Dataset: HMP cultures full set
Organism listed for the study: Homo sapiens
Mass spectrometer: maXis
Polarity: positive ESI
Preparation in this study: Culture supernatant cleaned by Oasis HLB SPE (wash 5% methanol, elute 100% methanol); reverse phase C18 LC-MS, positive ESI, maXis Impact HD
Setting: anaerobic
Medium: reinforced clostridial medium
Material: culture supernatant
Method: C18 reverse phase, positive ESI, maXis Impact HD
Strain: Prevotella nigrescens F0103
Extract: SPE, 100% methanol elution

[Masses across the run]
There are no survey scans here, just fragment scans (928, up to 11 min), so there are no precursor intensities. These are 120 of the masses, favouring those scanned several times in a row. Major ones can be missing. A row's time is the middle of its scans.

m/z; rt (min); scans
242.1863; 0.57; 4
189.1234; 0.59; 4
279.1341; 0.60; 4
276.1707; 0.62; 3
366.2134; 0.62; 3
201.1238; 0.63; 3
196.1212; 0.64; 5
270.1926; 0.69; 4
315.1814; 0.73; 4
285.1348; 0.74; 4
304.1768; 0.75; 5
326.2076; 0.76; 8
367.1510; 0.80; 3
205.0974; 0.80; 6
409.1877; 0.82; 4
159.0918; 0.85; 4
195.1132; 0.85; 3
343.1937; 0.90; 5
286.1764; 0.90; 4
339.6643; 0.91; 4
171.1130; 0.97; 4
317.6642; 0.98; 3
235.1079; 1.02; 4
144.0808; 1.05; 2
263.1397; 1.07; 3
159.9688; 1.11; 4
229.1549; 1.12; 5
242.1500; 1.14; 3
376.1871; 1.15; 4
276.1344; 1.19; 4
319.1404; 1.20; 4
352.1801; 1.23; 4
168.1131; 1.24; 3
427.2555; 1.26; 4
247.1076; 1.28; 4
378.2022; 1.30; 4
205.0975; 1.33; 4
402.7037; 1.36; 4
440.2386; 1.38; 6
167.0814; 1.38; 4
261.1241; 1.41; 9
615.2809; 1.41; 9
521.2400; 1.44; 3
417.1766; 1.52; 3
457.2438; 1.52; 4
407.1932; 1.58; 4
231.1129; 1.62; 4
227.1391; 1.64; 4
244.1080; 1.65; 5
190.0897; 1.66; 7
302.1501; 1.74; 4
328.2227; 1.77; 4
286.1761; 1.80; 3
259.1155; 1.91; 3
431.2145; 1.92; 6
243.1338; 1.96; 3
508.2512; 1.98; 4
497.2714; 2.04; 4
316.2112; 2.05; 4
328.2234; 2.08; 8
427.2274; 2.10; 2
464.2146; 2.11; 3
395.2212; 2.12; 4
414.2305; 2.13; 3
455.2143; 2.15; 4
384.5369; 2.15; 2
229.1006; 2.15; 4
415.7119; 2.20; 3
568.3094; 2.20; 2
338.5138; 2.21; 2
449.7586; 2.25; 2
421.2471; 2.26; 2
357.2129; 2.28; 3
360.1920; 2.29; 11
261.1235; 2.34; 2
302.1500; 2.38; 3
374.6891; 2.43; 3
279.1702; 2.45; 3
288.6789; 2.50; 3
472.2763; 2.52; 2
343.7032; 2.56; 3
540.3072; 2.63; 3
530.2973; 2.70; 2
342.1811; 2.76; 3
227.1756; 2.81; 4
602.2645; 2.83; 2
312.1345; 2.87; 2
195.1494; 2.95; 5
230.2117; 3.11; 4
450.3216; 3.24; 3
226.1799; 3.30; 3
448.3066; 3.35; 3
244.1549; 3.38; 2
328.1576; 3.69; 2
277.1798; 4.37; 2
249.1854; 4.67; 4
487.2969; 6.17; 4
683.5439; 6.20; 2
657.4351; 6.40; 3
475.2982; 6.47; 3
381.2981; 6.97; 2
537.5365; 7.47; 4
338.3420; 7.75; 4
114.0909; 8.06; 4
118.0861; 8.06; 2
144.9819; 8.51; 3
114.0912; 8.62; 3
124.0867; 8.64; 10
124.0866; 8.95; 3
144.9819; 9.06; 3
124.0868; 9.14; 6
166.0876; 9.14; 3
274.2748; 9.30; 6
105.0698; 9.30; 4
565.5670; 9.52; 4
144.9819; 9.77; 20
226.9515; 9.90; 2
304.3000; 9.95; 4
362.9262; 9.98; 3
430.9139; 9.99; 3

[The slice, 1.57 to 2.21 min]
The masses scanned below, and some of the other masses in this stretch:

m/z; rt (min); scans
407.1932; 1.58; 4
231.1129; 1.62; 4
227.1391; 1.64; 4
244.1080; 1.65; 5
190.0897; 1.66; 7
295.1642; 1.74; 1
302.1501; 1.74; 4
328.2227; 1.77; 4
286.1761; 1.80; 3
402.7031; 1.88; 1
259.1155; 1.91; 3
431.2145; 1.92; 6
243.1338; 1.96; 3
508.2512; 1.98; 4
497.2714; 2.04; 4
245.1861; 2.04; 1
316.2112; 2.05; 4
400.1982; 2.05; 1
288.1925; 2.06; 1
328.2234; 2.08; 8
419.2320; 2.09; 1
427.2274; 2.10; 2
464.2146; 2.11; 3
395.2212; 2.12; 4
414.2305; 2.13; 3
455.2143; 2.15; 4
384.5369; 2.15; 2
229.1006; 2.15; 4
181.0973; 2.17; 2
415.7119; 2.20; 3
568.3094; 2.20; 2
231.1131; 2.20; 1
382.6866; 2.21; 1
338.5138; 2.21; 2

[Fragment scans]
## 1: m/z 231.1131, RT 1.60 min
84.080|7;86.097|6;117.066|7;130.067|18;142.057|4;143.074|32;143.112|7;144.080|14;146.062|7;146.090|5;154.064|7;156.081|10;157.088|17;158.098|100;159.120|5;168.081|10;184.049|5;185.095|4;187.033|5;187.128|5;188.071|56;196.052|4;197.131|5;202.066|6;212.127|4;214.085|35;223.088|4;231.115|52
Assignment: Precursor loses C2H5NO2 to 156.081. Small ions: 156.081 C11H10N+, 84.080 C5H10N+.

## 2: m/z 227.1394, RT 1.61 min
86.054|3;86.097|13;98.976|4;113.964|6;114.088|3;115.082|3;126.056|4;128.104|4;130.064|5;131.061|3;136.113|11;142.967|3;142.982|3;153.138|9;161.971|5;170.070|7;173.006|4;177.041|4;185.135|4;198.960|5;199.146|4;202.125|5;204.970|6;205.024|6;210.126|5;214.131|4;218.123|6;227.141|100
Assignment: Small ions: 136.113 C9H14N+, 126.056 C6H8NO2+, 86.097 C5H12N+. Often a marker: 86.097 (leucine or isoleucine immonium); isomers are possible. Ranked ion formulas (unconfirmed): C11H19N2O3+, score 0.09.

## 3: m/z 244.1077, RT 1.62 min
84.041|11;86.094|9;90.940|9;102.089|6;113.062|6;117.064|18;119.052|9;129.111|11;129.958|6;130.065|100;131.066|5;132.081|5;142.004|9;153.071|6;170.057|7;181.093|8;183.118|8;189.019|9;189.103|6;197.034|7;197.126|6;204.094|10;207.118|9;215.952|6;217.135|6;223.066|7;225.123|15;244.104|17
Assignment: Ion formula probably C13H14N3O2+. Confidence 0.64.
Peak assignments:
m/z 189.103 C11H13N2O+ (C2HNO lost)
m/z 132.081 C9H10N+
m/z 130.065 C9H8N+

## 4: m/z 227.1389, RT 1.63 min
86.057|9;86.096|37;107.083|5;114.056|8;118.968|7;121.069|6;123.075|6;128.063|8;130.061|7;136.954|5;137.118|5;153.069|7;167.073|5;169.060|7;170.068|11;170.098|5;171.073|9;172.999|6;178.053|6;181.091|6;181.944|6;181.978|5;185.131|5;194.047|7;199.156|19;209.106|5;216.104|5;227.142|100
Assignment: Small ions: 114.056 C5H8NO2+, 86.096 C5H12N+. Often a marker: 86.096 (leucine or isoleucine immonium); isomers are possible.

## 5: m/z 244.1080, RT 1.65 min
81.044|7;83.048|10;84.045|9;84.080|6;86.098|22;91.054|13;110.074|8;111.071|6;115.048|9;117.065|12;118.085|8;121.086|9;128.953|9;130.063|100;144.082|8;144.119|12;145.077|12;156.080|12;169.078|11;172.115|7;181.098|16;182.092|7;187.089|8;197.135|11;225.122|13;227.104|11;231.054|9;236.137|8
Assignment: Ion C13H14N3O2+, likely [M+H]+ of C13H13N3O2; structure open. Much of the strong signal is not assigned to this ion.

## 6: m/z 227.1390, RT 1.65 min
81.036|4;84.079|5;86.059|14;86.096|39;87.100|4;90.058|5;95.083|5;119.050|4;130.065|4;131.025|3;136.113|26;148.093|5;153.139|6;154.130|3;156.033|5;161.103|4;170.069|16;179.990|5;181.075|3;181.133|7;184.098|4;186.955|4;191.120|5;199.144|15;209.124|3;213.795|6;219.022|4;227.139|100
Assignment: Ion C11H19N2O3+, likely [M+H]+ of C11H18N2O3; structure open. Confidence 0.81.
Peak assignments:
m/z 227.139 C11H19N2O3+ (precursor)
m/z 199.144 C10H19N2O2+ (CO lost)
m/z 184.098 C9H14NO3+ (C2H5N lost)
m/z 181.133 C10H17N2O+ (CH2O2 lost)
m/z 170.069 C7H10N2O3+•
m/z 153.139 C9H17N2+ (C2H2O3 lost)
m/z 136.113 C9H14N+ (C2H5NO3 lost)
m/z 130.065 C9H8N+
m/z 119.050 C8H7O+
m/z 86.096 C5H12N+
Candidates for C11H18N2O3 [M+H]+, with the chance of each:
0.05 cyclo(L-Leu-L-4-Hyp), CC(C)CC1NC(=O)C2CC(O)CN2C1=O
0.04 CC(C)CC1N=C(O)C2CCC(O)N2C1=O
0.03 Staphyloamide A, CCC(C)C1NC(=O)C2(O)CCCN2C1=O
0.88 something else

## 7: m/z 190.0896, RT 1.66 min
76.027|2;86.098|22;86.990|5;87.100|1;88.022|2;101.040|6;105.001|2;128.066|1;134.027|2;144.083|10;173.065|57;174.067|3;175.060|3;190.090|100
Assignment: The ion is C8H16NO2S+.

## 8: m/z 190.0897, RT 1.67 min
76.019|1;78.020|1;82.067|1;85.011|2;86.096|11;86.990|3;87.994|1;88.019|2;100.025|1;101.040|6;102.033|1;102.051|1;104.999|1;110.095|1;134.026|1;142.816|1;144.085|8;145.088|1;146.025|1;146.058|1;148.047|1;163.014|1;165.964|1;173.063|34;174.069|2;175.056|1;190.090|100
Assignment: [M+H]+ of C8H15NO2S; best candidate, uncertain: 2-(2-methylpropyl)-1,3-thiazolidine-4-carboxylic acid, CC(C)CC1NC(C(=O)O)CS1. Confidence 0.66. Class: Carboxylic acids and derivatives.
Peak assignments:
m/z 190.090 C8H16NO2S+ (precursor)
m/z 173.063 C8H13O2S+ (NH3 lost)
m/z 144.085 C7H14NS+ (CH2O2 lost)
m/z 86.990 C3H3OS+
m/z 86.096 C5H12N+
m/z 85.011 C4H5S+
Candidates for C8H15NO2S [M+H]+, with the chance of each:
0.66 2-(2-methylpropyl)-1,3-thiazolidine-4-carboxylic acid, CC(C)CC1NC(C(=O)O)CS1
0.05 2-butan-2-yl-1,3-thiazolidine-4-carboxylic acid, CCC(C)C1NC(C(=O)O)CS1
0.29 something else

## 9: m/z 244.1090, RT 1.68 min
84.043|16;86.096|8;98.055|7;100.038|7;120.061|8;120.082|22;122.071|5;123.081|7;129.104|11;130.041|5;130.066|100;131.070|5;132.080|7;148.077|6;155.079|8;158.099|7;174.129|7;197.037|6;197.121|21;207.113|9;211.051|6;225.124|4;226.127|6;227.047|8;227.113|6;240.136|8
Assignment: Ion C13H14N3O2+, likely [M+H]+ of C13H13N3O2; structure open. A better scan would help confirm this. Confidence 0.78.
Peak assignments:
m/z 132.080 C9H10N+
m/z 130.066 C9H8N+
m/z 123.081 C8H11O+
m/z 122.071 C6H8N3+
m/z 100.038 C4H6NO2+

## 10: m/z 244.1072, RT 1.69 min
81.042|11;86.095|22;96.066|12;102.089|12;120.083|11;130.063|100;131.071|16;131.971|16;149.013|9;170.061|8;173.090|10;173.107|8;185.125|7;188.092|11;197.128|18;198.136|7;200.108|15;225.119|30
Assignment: Ion formula probably C13H14N3O2+. A better scan would help confirm this. Much of the strong signal is not assigned to this ion.

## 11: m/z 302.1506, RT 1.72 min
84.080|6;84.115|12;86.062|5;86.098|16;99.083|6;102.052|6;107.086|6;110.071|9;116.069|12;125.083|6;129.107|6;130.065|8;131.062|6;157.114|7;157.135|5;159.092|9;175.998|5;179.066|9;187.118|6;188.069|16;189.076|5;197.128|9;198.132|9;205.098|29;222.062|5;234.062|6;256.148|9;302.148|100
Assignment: Ion formula probably C16H20N3O3+.

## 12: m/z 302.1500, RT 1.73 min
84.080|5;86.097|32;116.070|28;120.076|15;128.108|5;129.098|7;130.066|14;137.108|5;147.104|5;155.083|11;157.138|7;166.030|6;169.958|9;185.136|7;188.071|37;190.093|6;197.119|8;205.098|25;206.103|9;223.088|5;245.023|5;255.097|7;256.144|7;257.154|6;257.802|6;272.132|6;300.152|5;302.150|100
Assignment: Ion C16H20N3O3+, likely [M+H]+ of C16H19N3O3; structure open. Confidence 0.82.
Peak assignments:
m/z 302.150 C16H20N3O3+ (precursor)
m/z 257.154 C15H19N3O+•
m/z 256.144 C15H18N3O+ (CH2O2 lost)
m/z 223.088 C14H11N2O+
m/z 205.098 C11H13N2O2+ (C5H7NO lost)
m/z 197.119 C14H15N+•
m/z 188.071 C11H10NO2+
m/z 147.104 C10H13N+•
m/z 137.108 C8H13N2+
m/z 128.108 C7H14NO+
m/z 116.070 C5H10NO2+
m/z 86.097 C5H12N+
m/z 84.080 C5H10N+
Candidates for C16H19N3O3 [M+H]+, with the chance of each:
0.14 prolyltryptophan, O=C(O)C(Cc1c[nH]c2ccccc12)NC(=O)C1CCCN1
0.86 something else

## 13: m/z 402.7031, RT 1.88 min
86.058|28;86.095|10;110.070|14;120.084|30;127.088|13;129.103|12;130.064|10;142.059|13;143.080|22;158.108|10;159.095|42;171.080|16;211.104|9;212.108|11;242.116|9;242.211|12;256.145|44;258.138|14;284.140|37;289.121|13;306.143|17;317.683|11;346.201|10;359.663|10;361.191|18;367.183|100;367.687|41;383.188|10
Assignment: Small ions: 129.103 C6H13N2O+.

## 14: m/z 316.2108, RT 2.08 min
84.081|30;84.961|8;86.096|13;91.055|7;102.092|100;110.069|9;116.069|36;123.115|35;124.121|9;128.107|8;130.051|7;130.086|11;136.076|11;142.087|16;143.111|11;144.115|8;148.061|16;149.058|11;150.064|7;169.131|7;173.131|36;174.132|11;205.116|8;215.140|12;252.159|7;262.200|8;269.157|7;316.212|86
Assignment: Ion C16H30NO5+, likely [M+H]+ of C16H29NO5; structure open. A better scan would help confirm this. Confidence 0.85.
Peak assignments:
m/z 316.212 C16H30NO5+ (precursor)
m/z 262.200 C13H28NO4+ (C3H2O lost)
m/z 252.159 C14H22NO3+
m/z 173.131 C13H17+
m/z 149.058 C9H9O2+
m/z 148.061 C5H10NO4+
m/z 142.087 C7H12NO2+
m/z 136.076 C8H10NO+
m/z 130.086 C6H12NO2+
m/z 128.107 C7H14NO+
m/z 102.092 C5H12NO+
m/z 91.055 C7H7+
m/z 86.096 C5H12N+
m/z 84.081 C5H10N+
Candidates for C16H29NO5 [M+H]+, with the chance of each:
0.08 COC(=O)CCC(=O)OCCN1C(C)(C)CC(O)CC1(C)C
0.03 CC1(C)CC(OC(=O)CCCC(=O)O)CC(C)(C)N1CCO (in silico)
0.03 COC(=O)CCC(=O)OC1CC(C)(C)N(CCO)C(C)(C)C1 (in silico)
0.86 something else

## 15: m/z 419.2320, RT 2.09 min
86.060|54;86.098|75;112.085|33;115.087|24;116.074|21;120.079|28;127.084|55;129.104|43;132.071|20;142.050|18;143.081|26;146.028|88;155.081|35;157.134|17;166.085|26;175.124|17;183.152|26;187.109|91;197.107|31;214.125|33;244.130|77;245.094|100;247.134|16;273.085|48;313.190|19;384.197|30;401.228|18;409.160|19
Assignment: Small ions: 157.134 C8H17N2O+, 142.050 C6H8NO3+, 115.087 C5H11N2O+, 86.060 C4H8NO+.

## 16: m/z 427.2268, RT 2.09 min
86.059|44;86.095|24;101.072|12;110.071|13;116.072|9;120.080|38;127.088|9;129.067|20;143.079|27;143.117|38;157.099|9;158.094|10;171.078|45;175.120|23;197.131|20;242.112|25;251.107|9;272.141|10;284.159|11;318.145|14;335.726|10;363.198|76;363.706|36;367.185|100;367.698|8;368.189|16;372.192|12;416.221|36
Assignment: Small ions: 101.072 C4H9N2O+, 86.095 C5H12N+, 86.059 C4H8NO+. Often a marker: 86.095 (leucine or isoleucine immonium); isomers are possible.

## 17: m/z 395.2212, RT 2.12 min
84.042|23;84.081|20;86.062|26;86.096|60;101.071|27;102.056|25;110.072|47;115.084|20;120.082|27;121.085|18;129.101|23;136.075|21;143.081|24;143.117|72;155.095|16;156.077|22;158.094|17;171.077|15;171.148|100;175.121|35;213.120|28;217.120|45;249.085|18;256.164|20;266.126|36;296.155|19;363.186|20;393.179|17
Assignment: Small ions: 121.085 C5H13O3+, 101.071 C4H9N2O+, 86.096 C5H12N+, 84.081 C5H10N+. Often a marker: 86.096 (leucine or isoleucine immonium), 84.081 (lysine or pipecolate immonium); isomers are possible.

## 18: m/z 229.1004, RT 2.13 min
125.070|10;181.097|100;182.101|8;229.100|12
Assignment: Tentatively cyclo(methionylpropyl), CSCCC1NC(=O)C2CCCN2C1=O or a related isomer (C10H16N2O2S, [M+H]+). Confidence 0.60.
Peak assignments:
m/z 229.100 C10H17N2O2S+ (precursor)
m/z 181.097 C9H13N2O2+ (CH4S lost)
m/z 125.070 C6H9N2O+

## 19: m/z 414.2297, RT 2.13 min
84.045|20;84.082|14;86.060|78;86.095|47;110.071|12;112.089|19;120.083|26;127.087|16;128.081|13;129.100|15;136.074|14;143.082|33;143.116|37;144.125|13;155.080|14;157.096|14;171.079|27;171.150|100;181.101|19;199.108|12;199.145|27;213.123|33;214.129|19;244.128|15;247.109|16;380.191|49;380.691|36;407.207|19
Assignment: Small ions: 171.150 C9H19N2O+, 127.087 C6H11N2O+, 86.060 C4H8NO+, 84.082 C5H10N+, 84.045 C4H6NO+. Often a marker: 84.045 (glutamate or glutamine fragment); isomers are possible.

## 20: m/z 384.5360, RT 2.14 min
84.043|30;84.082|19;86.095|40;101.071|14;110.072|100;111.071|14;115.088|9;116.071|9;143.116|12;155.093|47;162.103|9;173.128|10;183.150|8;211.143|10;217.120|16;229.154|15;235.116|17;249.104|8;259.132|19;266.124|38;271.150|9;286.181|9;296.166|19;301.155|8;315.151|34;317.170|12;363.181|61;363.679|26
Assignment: Small ions: 116.071 C5H10NO2+, 101.071 C4H9N2O+.

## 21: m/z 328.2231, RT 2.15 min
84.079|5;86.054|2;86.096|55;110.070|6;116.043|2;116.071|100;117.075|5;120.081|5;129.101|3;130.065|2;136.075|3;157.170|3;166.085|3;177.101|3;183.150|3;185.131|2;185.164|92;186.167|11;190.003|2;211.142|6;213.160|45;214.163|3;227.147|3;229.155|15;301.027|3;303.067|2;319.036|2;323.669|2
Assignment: Ion C16H30N3O4+, likely [M+H]+ of C16H29N3O4; structure open. Confidence 0.95. Class: Carboxylic acids and derivatives.
Peak assignments:
m/z 229.155 C11H21N2O3+ (C5H9NO lost)
m/z 213.160 C11H21N2O2+
m/z 211.142 C11H19N2O2+
m/z 185.164 C10H21N2O+
m/z 116.071 C5H10NO2+
m/z 110.070 C5H8N3+
m/z 86.096 C5H12N+
Candidates for C16H29N3O4 [M+H]+, with the chance of each:
0.10 Ile-Val-Pro, CCC(C)C(N)C(=O)NC(C(=O)N1CCCC1C(=O)O)C(C)C
0.08 Val-Ile-Pro, CCC(C)C(NC(=O)C(N)C(C)C)C(=O)N1CCCC1C(=O)O
0.06 Leu-Val-Pro, CC(C)CC(N)C(=O)NC(C(=O)N1CCCC1C(=O)O)C(C)C
0.04 Val-Leu-Pro, CC(C)CC(NC(=O)C(N)C(C)C)C(=O)N1CCCC1C(=O)O
0.72 something else

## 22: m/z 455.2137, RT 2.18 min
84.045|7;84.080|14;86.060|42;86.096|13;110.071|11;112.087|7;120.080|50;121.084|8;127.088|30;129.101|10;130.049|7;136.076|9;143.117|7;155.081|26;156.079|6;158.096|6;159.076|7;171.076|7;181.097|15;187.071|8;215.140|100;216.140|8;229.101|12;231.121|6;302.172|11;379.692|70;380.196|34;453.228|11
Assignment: Ion formula probably C20H31N4O8+. A better scan would help confirm this. Confidence 0.79.
Peak assignments:
m/z 380.196 C19H28N2O6+•
m/z 302.172 C13H24N3O5+
m/z 216.140 C14H18NO+
m/z 215.140 C10H19N2O3+
m/z 187.071 C7H11N2O4+
m/z 181.097 C9H13N2O2+
m/z 171.076 C7H11N2O3+
m/z 159.076 C6H11N2O3+
m/z 158.096 C11H12N+
m/z 155.081 C7H11N2O2+
m/z 143.117 C7H15N2O+
m/z 136.076 C8H10NO+
m/z 130.049 C5H8NO3+
m/z 127.088 C6H11N2O+
m/z 112.087 C5H10N3+
m/z 110.071 C5H8N3+
m/z 86.096 C5H12N+
m/z 86.060 C4H8NO+
m/z 84.080 C5H10N+
m/z 84.045 C4H6NO+

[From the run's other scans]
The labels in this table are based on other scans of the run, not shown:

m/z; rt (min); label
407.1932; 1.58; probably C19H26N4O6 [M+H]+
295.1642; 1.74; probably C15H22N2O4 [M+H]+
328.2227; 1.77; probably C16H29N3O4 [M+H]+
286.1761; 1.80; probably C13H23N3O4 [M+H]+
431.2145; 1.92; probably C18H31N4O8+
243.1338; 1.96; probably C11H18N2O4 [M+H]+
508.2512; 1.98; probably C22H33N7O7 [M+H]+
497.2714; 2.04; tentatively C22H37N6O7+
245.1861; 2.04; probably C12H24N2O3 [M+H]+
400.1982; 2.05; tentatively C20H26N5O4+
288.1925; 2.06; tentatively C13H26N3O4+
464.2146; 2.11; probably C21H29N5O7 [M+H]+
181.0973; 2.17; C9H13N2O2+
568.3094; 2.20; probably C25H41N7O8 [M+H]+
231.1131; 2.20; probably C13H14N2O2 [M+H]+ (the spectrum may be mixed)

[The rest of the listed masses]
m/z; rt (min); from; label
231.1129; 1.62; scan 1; not assigned
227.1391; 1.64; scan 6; probably C11H18N2O3 [M+H]+
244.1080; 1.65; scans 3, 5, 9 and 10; probably C13H13N3O2 [M+H]+ (the spectrum may be mixed)
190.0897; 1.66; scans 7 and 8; tentatively 2-(2-methylpropyl)-1,3-thiazolidine-4-carboxylic acid, C8H15NO2S [M+H]+
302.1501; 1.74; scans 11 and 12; probably C16H19N3O3 [M+H]+
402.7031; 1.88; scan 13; not assigned
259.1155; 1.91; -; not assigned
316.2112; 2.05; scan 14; probably C16H29NO5 [M+H]+
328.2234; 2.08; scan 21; probably C16H29N3O4 [M+H]+
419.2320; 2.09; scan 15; not assigned
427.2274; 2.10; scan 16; not assigned
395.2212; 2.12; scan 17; not assigned
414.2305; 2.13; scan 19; not assigned
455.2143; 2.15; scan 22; tentatively C20H31N4O8+
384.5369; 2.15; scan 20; not assigned
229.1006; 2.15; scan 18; tentatively cyclo(methionylpropyl) or an isomer, C10H16N2O2S [M+H]+
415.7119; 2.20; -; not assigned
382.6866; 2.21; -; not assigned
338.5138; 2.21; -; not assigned